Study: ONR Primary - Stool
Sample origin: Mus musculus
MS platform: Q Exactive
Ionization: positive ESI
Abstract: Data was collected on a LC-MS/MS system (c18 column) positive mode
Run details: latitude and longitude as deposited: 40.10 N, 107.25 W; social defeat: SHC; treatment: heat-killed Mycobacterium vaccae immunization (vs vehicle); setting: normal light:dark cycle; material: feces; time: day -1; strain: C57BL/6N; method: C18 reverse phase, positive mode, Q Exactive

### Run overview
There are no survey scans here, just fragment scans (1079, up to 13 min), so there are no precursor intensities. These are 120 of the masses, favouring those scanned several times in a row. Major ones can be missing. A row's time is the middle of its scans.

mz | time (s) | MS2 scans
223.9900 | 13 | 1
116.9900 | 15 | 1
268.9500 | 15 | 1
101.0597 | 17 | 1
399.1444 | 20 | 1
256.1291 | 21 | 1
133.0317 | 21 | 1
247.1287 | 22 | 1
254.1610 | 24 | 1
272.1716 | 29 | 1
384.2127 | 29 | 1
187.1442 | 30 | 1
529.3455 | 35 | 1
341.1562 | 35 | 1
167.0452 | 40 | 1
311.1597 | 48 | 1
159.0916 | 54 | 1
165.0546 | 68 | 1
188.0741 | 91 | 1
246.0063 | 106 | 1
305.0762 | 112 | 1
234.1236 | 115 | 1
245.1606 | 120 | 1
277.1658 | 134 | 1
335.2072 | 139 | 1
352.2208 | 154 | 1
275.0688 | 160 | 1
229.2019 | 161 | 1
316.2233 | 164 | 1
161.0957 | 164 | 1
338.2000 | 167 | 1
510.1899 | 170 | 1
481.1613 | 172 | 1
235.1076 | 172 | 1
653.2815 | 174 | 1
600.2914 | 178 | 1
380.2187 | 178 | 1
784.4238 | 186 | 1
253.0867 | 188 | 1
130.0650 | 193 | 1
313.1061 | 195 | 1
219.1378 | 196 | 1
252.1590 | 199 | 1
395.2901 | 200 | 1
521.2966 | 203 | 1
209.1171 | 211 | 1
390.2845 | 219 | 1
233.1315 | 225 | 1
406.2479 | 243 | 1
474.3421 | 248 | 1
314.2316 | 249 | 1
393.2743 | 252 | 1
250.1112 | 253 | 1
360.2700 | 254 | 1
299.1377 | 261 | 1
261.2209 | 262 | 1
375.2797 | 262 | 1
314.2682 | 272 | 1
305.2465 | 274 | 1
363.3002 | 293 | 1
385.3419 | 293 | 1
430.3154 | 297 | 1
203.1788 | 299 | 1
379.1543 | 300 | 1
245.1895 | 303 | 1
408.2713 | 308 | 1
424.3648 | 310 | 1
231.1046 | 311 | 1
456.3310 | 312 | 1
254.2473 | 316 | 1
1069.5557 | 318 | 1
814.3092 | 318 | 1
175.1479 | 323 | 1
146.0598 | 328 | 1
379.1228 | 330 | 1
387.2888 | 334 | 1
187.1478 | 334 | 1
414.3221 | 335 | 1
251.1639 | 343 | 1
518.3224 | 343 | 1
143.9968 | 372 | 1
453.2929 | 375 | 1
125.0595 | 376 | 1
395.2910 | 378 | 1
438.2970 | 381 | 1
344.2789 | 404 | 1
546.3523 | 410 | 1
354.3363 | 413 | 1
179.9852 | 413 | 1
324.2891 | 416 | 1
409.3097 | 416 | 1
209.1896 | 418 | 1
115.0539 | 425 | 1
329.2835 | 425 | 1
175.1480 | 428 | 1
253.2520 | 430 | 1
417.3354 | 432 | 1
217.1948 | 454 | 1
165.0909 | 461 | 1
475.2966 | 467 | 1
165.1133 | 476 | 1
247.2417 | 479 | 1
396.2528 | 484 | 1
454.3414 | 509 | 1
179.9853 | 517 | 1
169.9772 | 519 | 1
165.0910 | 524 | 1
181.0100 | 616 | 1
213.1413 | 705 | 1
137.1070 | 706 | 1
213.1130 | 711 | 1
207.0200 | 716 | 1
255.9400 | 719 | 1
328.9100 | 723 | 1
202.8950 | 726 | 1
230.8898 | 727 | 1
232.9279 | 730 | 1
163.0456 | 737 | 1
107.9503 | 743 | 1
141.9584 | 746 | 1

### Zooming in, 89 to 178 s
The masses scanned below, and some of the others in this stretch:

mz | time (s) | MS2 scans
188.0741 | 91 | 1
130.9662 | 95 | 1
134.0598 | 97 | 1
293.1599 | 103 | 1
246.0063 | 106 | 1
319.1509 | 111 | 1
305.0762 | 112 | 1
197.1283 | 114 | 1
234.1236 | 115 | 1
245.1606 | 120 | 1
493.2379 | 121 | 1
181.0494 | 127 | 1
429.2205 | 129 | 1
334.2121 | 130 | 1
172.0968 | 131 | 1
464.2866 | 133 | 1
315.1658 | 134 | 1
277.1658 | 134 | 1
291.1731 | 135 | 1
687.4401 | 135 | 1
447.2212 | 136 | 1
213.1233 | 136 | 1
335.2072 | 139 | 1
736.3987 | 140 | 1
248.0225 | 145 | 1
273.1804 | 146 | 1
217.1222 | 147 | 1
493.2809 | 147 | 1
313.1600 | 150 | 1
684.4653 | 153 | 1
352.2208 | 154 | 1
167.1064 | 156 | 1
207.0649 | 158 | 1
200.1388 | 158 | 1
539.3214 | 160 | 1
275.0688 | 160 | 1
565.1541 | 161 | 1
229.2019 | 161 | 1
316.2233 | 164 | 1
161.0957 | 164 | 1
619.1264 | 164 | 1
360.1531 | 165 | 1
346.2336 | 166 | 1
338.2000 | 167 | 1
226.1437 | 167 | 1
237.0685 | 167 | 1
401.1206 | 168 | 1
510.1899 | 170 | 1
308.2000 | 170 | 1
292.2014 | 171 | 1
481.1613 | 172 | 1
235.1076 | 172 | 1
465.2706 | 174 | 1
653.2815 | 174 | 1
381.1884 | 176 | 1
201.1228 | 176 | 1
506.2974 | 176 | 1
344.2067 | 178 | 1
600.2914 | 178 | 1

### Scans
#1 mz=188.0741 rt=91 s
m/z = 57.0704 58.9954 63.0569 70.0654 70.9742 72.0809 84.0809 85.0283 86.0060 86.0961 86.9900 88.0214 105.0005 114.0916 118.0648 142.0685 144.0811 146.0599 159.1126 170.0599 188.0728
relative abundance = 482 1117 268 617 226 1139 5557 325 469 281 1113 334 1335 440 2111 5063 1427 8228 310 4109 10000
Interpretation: Likely formula C8H13NO2S ([M+H]+, ion C8H14NO2S+). (p = 0.84). Class: Carboxylic acids and derivatives.
Ranked candidates for C8H13NO2S [M+H]+: CCCCC1=NC(C(=O)O)CS1 (in silico) 14%; CC(C)CC1=NC(C(=O)O)CS1 12%; 2-butan-2-yl-4,5-dihydro-1,3-thiazole-4-carboxylic acid, CCC(C)C1=NC(C(=O)O)CS1 9%; none of these 65%
Annotated peaks: 57.0704 C4H9+; 58.9954 C2H3S+; 70.0654 C4H8N+; 72.0809 C4H10N+; 84.0809 C5H10N+; 86.0060 C3H4NS+; 86.9900 C3H3OS+; 88.0214 C3H6NS+; 105.0005 C3H5O2S+ loss of C5H9N; 114.0916 C6H12NO+ loss of C2H2OS; 118.0648 C8H8N+; 142.0685 C7H12NS+ loss of CH2O2; 188.0728 C8H14NO2S+ precursor

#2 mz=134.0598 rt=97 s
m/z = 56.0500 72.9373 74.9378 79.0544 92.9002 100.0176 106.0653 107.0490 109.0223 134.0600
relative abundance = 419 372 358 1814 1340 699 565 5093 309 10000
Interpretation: The ion is C8H8NO+. (p = 1.00).
Annotated peaks: 79.0544 C6H7+ loss of C2HNO; 106.0653 C7H8N+ loss of CO; 107.0490 C7H7O+ loss of HCN; 134.0600 C8H8NO+ precursor

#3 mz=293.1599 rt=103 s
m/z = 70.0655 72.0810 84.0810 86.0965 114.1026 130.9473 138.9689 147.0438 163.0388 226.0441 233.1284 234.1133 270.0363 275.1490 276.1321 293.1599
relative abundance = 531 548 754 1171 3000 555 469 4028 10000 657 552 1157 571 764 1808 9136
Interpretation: [M+H]+ of C14H20N4O3; best candidate, uncertain: Caffeoylagmatine, NC(N)=NCCCCNC(=O)C=Cc1ccc(O)c(O)c1. (p = 0.58). Class: Cinnamic acids and derivatives.
Ranked candidates for C14H20N4O3 [M+H]+: Caffeoylagmatine, NC(N)=NCCCCNC(=O)C=Cc1ccc(O)c(O)c1 58%; none of these 42%
Annotated peaks: 70.0655 C4H8N+; 72.0810 C4H10N+; 84.0810 C5H10N+; 86.0965 C5H12N+; 114.1026 C5H12N3+; 147.0438 C9H7O2+; 163.0388 C9H7O3+; 233.1284 C13H17N2O2+ loss of CH4N2O; 234.1133 C13H16NO3+ loss of CH5N3; 275.1490 C14H19N4O2+ loss of H2O; 293.1599 C14H21N4O3+ precursor

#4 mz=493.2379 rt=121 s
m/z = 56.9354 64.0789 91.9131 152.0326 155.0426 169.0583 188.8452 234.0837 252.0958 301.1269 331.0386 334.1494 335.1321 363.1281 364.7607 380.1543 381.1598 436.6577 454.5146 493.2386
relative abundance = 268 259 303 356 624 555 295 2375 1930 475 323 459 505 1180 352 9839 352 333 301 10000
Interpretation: Likely formula C20H34N6O7 ([M+Na]+, ion C20H34N6NaO7+). (p = 0.91).
Ranked candidates for C20H34N6O7 [M+Na]+: CCC(C)C(NC(=O)C(CCC(N)=O)NC(=O)C1CCCN1C(=O)C(N)CC(N)=O)C(=O)O (in silico) 10%; none of these 90%
Annotated peaks: 155.0426 C4H8N2NaO3+; 169.0583 C5H10N2NaO3+; 234.0837 C6H12N5O5+; 252.0958 C9H15N3NaO4+; 334.1494 C13H21N5NaO4+; 363.1281 C14H20N4NaO6+; 380.1543 C14H23N5NaO6+; 493.2386 C20H34N6NaO7+ precursor

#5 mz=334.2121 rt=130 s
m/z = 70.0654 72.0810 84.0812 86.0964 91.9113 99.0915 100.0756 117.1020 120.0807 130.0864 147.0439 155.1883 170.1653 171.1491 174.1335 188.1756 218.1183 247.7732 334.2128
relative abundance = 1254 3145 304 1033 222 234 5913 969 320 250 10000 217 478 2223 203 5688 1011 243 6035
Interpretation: Likely formula C18H27N3O3 ([M+H]+, ion C18H28N3O3+). (p = 0.98). Class: Cinnamic acids and derivatives.
Ranked candidates for C18H27N3O3 [M+H]+: CC(=O)NCCCNCCCCNC(=O)C=Cc1ccc(O)cc1 (in silico) 19%; none of these 81%
Annotated peaks: 70.0654 C4H8N+; 72.0810 C4H10N+; 86.0964 C5H12N+; 100.0756 C5H10NO+; 117.1020 C5H13N2O+; 147.0439 C9H7O2+; 170.1653 C9H20N3+; 171.1491 C9H19N2O+; 188.1756 C9H22N3O+; 218.1183 C13H16NO2+; 334.2128 C18H28N3O3+ precursor

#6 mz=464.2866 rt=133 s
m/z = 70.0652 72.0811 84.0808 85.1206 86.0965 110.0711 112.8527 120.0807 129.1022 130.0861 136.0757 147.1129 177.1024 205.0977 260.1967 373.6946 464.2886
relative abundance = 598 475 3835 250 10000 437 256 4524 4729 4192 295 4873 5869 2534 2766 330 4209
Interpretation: Likely formula C23H37N5O5 ([M+H]+, ion C23H38N5O5+). (p = 0.99). Class: Polypeptides.
Ranked candidates for C23H37N5O5 [M+H]+: CC(C)CC(NC(=O)C(Cc1ccccc1)NC(=O)CN)C(=O)NC(CCCCN)C(=O)O (in silico) 19%; none of these 81%
Annotated peaks: 70.0652 C4H8N+; 72.0811 C4H10N+; 84.0808 C5H10N+; 86.0965 C5H12N+; 110.0711 C5H8N3+; 120.0807 C8H10N+; 129.1022 C6H13N2O+; 130.0861 C6H12NO2+; 147.1129 C6H15N2O2+; 177.1024 C10H13N2O+; 205.0977 C11H13N2O2+; 260.1967 C12H26N3O3+; 464.2886 C23H38N5O5+ precursor

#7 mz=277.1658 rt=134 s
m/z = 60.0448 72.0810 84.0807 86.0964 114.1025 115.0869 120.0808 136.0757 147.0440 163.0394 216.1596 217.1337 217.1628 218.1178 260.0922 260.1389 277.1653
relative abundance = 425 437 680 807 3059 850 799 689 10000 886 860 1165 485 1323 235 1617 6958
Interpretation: C14H20N4O2, [M+H]+: Coumaroyl agmatine or an isomer (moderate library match). NC(N)=NCCCCNC(=O)C=Cc1ccc(O)cc1. Belongs to Phenylpropanoids and polyketides / Cinnamic acids and derivatives.
Annotated peaks: 72.0810 C4H10N+; 114.1025 C5H12N3+; 115.0869 C5H11N2O+; 147.0440 C9H7O2+; 217.1337 C13H17N2O+ loss of CH4N2O; 218.1178 C13H16NO2+ loss of CH5N3; 260.1389 C14H18N3O2+ loss of NH3; 277.1653 C14H21N4O2+ precursor

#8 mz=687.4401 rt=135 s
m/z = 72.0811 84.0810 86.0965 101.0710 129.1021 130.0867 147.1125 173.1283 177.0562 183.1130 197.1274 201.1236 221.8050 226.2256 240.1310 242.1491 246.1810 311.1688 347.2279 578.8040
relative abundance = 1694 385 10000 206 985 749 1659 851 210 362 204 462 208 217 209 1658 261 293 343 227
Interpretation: The ion is C31H59N8O9+. (p = 0.92). Class: Carboxylic acids and derivatives.
Annotated peaks: 72.0811 C4H10N+; 86.0965 C5H12N+; 129.1021 C6H13N2O+; 130.0867 C6H12NO2+; 147.1125 C6H15N2O2+; 173.1283 C8H17N2O2+; 201.1236 C9H17N2O3+; 242.1491 C11H20N3O3+

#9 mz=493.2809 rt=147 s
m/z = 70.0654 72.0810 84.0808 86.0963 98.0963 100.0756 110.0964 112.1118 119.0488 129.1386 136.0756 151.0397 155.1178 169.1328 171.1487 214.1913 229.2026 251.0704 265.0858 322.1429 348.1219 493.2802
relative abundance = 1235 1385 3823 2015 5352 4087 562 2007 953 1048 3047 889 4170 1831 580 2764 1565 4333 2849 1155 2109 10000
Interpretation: Likely formula C28H36N4O4 ([M+H]+, ion C28H37N4O4+). (p = 0.95).
Ranked candidates for C28H36N4O4 [M+H]+: O=C1C2c3cc(ccc3OC2c2ccc(O)cc2)C2CC(O)=NCCCN1CCCCNCCCN2 28%; O=C1CC2NCCCNCCCCN(CCCN1)C(=O)C=Cc1ccc(O)c(c1)Oc1ccc2cc1 17%; O=C1CC2NCCCCNCCCN(CCCN1)C(=O)C1c3cc2ccc3OC1c1ccc(O)cc1 5%; O=C1CC2NCCCNCCCCN(CCCN1)C(=O)C1c3c(cccc32)OC1c1ccc(O)cc1 4%; none of these 46%
Annotated peaks: 70.0654 C4H8N+; 72.0810 C4H10N+; 84.0808 C5H10N+; 86.0963 C5H12N+; 98.0963 C6H12N+; 100.0756 C5H10NO+; 110.0964 C7H12N+; 112.1118 C7H14N+; 119.0488 C8H7O+; 129.1386 C7H17N2+; 136.0756 C8H10NO+; 151.0397 C8H7O3+; 155.1178 C8H15N2O+; 169.1328 C9H17N2O+; 171.1487 C9H19N2O+; 214.1913 C11H24N3O+; 229.2026 C11H25N4O+; 251.0704 C16H11O3+; 265.0858 C17H13O3+; 322.1429 C20H20NO3+; 348.1219 C21H18NO4+; 493.2802 C28H37N4O4+ precursor

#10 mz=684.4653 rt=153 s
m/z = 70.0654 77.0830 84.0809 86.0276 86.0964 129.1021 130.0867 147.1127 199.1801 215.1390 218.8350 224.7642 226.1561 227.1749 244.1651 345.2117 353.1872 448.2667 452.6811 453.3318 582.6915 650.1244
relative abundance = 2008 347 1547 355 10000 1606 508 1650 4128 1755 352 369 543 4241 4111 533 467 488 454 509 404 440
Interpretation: Likely formula C33H61N7O8 ([M+H]+, ion C33H62N7O8+). (p = 0.94). Class: Polypeptides.
Annotated peaks: 70.0654 C4H8N+; 84.0809 C5H10N+; 86.0964 C5H12N+; 129.1021 C6H13N2O+; 130.0867 C6H12NO2+; 147.1127 C6H15N2O2+; 199.1801 C11H23N2O+; 215.1390 C10H19N2O3+; 227.1749 C12H23N2O2+; 244.1651 C11H22N3O3+; 353.1872 C21H25N2O3+; 448.2667 C20H38N3O8+; 453.3318 C25H45N2O5+

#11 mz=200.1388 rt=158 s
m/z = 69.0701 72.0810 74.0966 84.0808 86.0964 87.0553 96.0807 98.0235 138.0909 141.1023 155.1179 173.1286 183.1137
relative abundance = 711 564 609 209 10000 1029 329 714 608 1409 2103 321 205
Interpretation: The ion is C9H18N3O2+. (p = 0.95). Class: Carboxylic acids and derivatives.
Annotated peaks: 69.0701 C5H9+; 72.0810 C4H10N+; 74.0966 C4H12N+; 86.0964 C5H12N+; 87.0553 C3H7N2O+; 98.0235 C4H4NO2+; 138.0909 C8H12NO+ loss of CH6N2O; 141.1023 C7H13N2O+ loss of C2H5NO; 155.1179 C8H15N2O+ loss of CH3NO

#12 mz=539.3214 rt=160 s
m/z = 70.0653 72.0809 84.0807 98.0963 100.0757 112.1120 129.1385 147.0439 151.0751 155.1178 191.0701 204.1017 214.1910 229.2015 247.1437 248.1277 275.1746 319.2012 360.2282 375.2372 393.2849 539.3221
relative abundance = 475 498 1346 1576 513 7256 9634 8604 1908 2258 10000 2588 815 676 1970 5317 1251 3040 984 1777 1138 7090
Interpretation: Likely formula C30H42N4O5 ([M+H]+, ion C30H43N4O5+). (p = 0.97).
Ranked candidates for C30H42N4O5 [M+H]+: COc1ccc(C=CC(=O)N2CCCCNCCCNC(c3ccc(O)cc3)CC(=O)NCCC2)cc1OC (in silico) 13%; none of these 87%
Annotated peaks: 70.0653 C4H8N+; 72.0809 C4H10N+; 84.0807 C5H10N+; 98.0963 C6H12N+; 100.0757 C5H10NO+; 112.1120 C7H14N+; 129.1385 C7H17N2+; 147.0439 C9H7O2+; 151.0751 C9H11O2+; 155.1178 C8H15N2O+; 191.0701 C11H11O3+; 204.1017 C12H14NO2+; 214.1910 C11H24N3O+; 229.2015 C11H25N4O+; 247.1437 C14H19N2O2+; 248.1277 C14H18NO3+; 275.1746 C16H23N2O2+; 319.2012 C18H27N2O3+; 360.2282 C20H30N3O3+; 393.2849 C21H37N4O3+; 539.3221 C30H43N4O5+ precursor

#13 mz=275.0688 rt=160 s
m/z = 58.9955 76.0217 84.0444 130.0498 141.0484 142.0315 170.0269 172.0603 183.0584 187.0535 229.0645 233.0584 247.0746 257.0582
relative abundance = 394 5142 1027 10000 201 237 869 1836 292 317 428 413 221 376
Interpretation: The ion is C10H15N2O5S+. (p = 0.99). Class: Carboxylic acids and derivatives.
Annotated peaks: 76.0217 C2H6NS+; 84.0444 C4H6NO+; 130.0498 C5H8NO3+; 170.0269 C7H8NO2S+; 172.0603 C7H10NO4+; 229.0645 C9H13N2O3S+ loss of CH2O2; 233.0584 C8H13N2O4S+ loss of C2H2O

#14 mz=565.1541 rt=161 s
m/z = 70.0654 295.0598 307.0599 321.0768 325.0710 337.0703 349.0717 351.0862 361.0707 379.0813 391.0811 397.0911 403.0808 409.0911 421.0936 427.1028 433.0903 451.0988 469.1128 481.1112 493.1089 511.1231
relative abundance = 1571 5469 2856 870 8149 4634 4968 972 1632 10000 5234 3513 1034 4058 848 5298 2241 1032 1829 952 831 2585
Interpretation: Mass differences fit 3 H2O to 511.1231. Low-mass fragments fit 70.0654 C4H8N+. Often a marker: 70.0654 (proline immonium); isomers are possible.

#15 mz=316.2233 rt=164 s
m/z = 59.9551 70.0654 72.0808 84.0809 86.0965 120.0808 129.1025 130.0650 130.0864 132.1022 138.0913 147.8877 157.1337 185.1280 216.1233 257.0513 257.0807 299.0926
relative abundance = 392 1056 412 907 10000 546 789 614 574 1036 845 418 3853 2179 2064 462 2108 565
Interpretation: [M+H]+ of C15H29N3O4; a weak lead is Ala-Leu-Ile, CCC(C)C(NC(=O)C(CC(C)C)NC(=O)C(C)N)C(=O)O or something close to it. (p = 0.51).
Annotated peaks: 70.0654 C4H8N+; 72.0808 C4H10N+; 84.0809 C5H10N+; 86.0965 C5H12N+; 120.0808 C8H10N+; 129.1025 C6H13N2O+; 130.0650 C9H8N+; 130.0864 C6H12NO2+; 132.1022 C6H14NO2+; 138.0913 C8H12NO+; 157.1337 C8H17N2O+; 185.1280 C9H17N2O2+; 216.1233 C10H18NO4+

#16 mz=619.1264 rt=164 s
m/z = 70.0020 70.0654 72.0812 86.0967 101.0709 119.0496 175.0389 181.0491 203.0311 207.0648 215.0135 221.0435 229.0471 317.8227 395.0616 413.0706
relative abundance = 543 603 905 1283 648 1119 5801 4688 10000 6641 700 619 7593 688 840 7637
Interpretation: Low-mass fragments fit 101.0709 C4H9N2O+, 86.0967 C5H12N+, 72.0812 C4H10N+, 70.0654 C4H8N+.

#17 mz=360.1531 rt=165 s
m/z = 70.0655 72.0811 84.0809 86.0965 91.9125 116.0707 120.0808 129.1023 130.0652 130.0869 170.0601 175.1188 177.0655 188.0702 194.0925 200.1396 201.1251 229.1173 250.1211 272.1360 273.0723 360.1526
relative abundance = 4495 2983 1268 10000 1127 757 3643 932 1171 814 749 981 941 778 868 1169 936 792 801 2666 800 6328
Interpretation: Best ion formula, uncertain: C16H23N3NaO5+. This ion alone may not settle the call. (p = 0.69).
Annotated peaks: 70.0655 C4H8N+; 72.0811 C4H10N+; 84.0809 C5H10N+; 86.0965 C5H12N+; 116.0707 C5H10NO2+; 120.0808 C8H10N+; 129.1023 C6H13N2O+; 130.0652 C9H8N+; 130.0869 C6H12NO2+; 170.0601 C11H8NO+; 177.0655 C9H9N2O2+; 188.0702 C11H10NO2+; 194.0925 C9H12N3O2+; 200.1396 C9H18N3O2+; 201.1251 C12H18NaO+; 229.1173 C10H17N2O4+; 250.1211 C15H17NNaO+; 272.1360 C13H19N3NaO2+ loss of C3H4O3; 360.1526 C16H23N3NaO5+ precursor

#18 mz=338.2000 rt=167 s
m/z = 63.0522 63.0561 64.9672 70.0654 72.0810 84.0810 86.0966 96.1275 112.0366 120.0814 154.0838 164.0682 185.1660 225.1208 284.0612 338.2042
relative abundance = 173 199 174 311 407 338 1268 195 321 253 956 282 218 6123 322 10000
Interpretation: Low-mass fragments fit 86.0966 C5H12N+, 84.0810 C5H10N+, 72.0810 C4H10N+, 70.0654 C4H8N+. Often a marker: 86.0966 (leucine or isoleucine immonium); isomers are possible.

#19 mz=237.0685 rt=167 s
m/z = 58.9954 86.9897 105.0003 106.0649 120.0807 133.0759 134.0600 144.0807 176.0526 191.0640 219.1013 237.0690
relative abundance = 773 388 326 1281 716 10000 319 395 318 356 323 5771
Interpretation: Likely formula C11H12N2O2S ([M+H]+, ion C11H13N2O2S+). (p = 0.83). Class: Carboxylic acids and derivatives.
Ranked candidates for C11H12N2O2S [M+H]+: CNc1ccccc1C1=NC(C(=O)O)CS1 (in silico) 14%; none of these 86%
Annotated peaks: 58.9954 C2H3S+; 106.0649 C7H8N+; 120.0807 C8H10N+; 133.0759 C8H9N2+; 237.0690 C11H13N2O2S+ precursor

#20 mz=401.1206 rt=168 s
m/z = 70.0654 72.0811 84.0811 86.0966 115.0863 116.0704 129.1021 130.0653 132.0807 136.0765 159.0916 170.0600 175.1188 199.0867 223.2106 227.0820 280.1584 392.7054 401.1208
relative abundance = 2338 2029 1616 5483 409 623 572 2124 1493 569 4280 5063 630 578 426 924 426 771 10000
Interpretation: Low-mass fragments fit 159.0916 C10H11N2+, 132.0807 C9H10N+, 130.0653 C9H8N+, 129.1021 C6H13N2O+, 116.0704 C5H10NO2+, 115.0863 C5H11N2O+, 86.0966 C5H12N+, 84.0811 C5H10N+, 72.0811 C4H10N+, 70.0654 C4H8N+. Often a marker: 159.0916 (tryptophan immonium), 130.0653 (indole methylene), 86.0966 (leucine or isoleucine immonium); isomers are possible.

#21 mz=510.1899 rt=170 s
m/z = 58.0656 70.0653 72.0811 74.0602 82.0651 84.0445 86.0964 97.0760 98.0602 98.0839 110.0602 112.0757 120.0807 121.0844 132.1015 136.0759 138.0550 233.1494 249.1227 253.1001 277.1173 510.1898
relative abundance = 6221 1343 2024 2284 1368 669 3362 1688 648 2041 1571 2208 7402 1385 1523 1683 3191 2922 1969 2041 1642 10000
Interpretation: Candidate ion formulas, none certain: C23H32N3O8S+, score 0.27. Low-mass fragments fit 138.0550 C7H8NO2+, 136.0759 C8H10NO+, 120.0807 C8H10N+, 112.0757 C6H10NO+, 110.0602 C6H8NO+, 98.0602 C5H8NO+, 97.0760 C5H9N2+, 86.0964 C5H12N+, 84.0445 C4H6NO+, 82.0651 C5H8N+, 74.0602 C3H8NO+, 72.0811 C4H10N+, 70.0653 C4H8N+, 58.0656 C3H8N+. Often a marker: 136.0759 (tyrosine immonium), 120.0807 (phenylalanine immonium), 86.0964 (leucine or isoleucine immonium); isomers are possible.

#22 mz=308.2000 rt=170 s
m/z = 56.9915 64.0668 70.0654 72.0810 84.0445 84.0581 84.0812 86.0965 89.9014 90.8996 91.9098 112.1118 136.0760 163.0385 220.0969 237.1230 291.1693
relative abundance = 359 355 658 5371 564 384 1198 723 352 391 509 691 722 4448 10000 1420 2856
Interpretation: Low-mass fragments fit 136.0760 C8H10NO+, 112.1118 C7H14N+, 86.0965 C5H12N+, 84.0812 C5H10N+, 84.0445 C4H6NO+, 72.0810 C4H10N+, 70.0654 C4H8N+.

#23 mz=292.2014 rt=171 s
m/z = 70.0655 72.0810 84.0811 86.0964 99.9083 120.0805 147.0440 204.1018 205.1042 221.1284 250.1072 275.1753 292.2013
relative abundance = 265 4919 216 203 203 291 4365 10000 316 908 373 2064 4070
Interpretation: The ion is C16H26N3O2+. (p = 1.00).
Annotated peaks: 72.0810 C4H10N+; 147.0440 C9H7O2+; 204.1018 C12H14NO2+ loss of C4H12N2; 221.1284 C12H17N2O2+ loss of C4H9N; 275.1753 C16H23N2O2+ loss of NH3; 292.2013 C16H26N3O2+ precursor

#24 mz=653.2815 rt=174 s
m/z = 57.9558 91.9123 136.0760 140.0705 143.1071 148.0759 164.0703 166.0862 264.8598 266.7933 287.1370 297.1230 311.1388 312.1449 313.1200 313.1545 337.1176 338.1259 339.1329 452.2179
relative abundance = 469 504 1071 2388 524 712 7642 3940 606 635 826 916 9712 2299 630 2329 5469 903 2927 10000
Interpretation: Low-mass fragments fit 143.1071 C8H15O2+, 140.0705 C7H10NO2+, 136.0760 C8H10NO+.

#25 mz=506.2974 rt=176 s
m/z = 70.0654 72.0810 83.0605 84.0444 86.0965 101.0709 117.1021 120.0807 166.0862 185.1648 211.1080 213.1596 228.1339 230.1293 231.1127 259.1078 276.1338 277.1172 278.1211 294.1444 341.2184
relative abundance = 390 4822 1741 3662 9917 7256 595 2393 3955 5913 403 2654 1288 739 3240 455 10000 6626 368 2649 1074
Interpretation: Likely formula C25H39N5O6 ([M+H]+, ion C25H40N5O6+). (p = 0.99). Class: Polypeptides.
Ranked candidates for C25H39N5O6 [M+H]+: CCC(C)C(N)C(=O)NC(C(=O)NC(CCC(N)=O)C(=O)NC(Cc1ccccc1)C(=O)O)C(C)C (in silico) 20%; none of these 80%
Annotated peaks: 72.0810 C4H10N+; 83.0605 C4H7N2+; 84.0444 C4H6NO+; 86.0965 C5H12N+; 101.0709 C4H9N2O+; 117.1021 C5H13N2O+; 120.0807 C8H10N+; 166.0862 C9H12NO2+; 185.1648 C10H21N2O+; 211.1080 C10H15N2O3+; 213.1596 C11H21N2O2+; 228.1339 C10H18N3O3+; 230.1293 C13H16N3O+; 231.1127 C13H15N2O2+; 259.1078 C14H15N2O3+; 276.1338 C14H18N3O3+; 277.1172 C14H17N2O4+; 294.1444 C14H20N3O4+; 341.2184 C16H29N4O4+

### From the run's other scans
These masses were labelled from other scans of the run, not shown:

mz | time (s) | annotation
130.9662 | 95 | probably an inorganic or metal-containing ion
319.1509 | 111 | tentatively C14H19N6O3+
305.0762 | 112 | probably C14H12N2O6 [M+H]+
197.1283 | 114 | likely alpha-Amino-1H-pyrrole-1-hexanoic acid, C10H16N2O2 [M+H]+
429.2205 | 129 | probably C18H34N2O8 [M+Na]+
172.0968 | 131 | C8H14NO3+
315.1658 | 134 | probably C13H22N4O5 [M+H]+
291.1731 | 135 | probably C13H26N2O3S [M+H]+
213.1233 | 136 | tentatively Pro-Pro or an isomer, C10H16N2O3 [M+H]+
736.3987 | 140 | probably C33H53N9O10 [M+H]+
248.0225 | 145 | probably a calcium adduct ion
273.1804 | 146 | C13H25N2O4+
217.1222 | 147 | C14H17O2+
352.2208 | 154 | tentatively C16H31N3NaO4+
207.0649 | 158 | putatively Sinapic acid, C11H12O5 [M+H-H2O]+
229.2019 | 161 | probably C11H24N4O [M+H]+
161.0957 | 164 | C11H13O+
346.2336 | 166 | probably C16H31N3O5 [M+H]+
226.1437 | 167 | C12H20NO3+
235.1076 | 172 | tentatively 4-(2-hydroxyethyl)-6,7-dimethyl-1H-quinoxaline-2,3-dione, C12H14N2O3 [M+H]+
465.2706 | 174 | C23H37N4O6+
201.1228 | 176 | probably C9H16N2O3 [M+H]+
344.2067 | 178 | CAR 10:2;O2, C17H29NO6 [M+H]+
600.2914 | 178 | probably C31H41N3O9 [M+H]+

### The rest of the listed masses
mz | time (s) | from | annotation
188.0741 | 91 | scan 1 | probably C8H13NO2S [M+H]+
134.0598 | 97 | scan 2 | C8H8NO+
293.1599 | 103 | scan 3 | tentatively Caffeoylagmatine, C14H20N4O3 [M+H]+
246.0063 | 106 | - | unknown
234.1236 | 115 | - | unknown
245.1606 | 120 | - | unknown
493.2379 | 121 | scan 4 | probably C20H34N6O7 [M+Na]+
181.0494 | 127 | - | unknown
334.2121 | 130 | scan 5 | probably C18H27N3O3 [M+H]+
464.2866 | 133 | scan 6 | probably C23H37N5O5 [M+H]+
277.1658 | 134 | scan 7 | tentatively Coumaroyl agmatine or an isomer, C14H20N4O2 [M+H]+
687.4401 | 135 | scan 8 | C31H59N8O9+
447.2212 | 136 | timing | probably [2M+Na]+ of the molecule that gives 213.1233 (tentatively Pro-Pro or an isomer)
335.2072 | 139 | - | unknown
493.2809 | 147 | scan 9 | probably C28H36N4O4 [M+H]+
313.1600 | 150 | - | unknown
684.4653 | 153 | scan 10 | probably C33H61N7O8 [M+H]+
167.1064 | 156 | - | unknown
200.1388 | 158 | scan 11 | C9H18N3O2+
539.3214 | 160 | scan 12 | probably C30H42N4O5 [M+H]+
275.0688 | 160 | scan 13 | C10H15N2O5S+
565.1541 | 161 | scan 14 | unknown
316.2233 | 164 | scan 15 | tentatively Ala-Leu-Ile or an isomer, C15H29N3O4 [M+H]+
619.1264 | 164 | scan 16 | unknown
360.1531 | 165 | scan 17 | tentatively C16H23N3NaO5+
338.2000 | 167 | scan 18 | unknown
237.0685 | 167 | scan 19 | probably C11H12N2O2S [M+H]+
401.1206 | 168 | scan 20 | unknown
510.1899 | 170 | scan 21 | unknown
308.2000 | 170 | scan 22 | unknown
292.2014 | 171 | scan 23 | C16H26N3O2+
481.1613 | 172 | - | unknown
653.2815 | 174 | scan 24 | unknown
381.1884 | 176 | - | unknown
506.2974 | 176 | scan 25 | probably C25H39N5O6 [M+H]+

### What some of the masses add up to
- At 136 s, 2 masses probably come from one molecule, tentatively Pro-Pro or an isomer (C10H16N2O3): 213.1233 [M+H]+ and 447.2212 [2M+Na]+.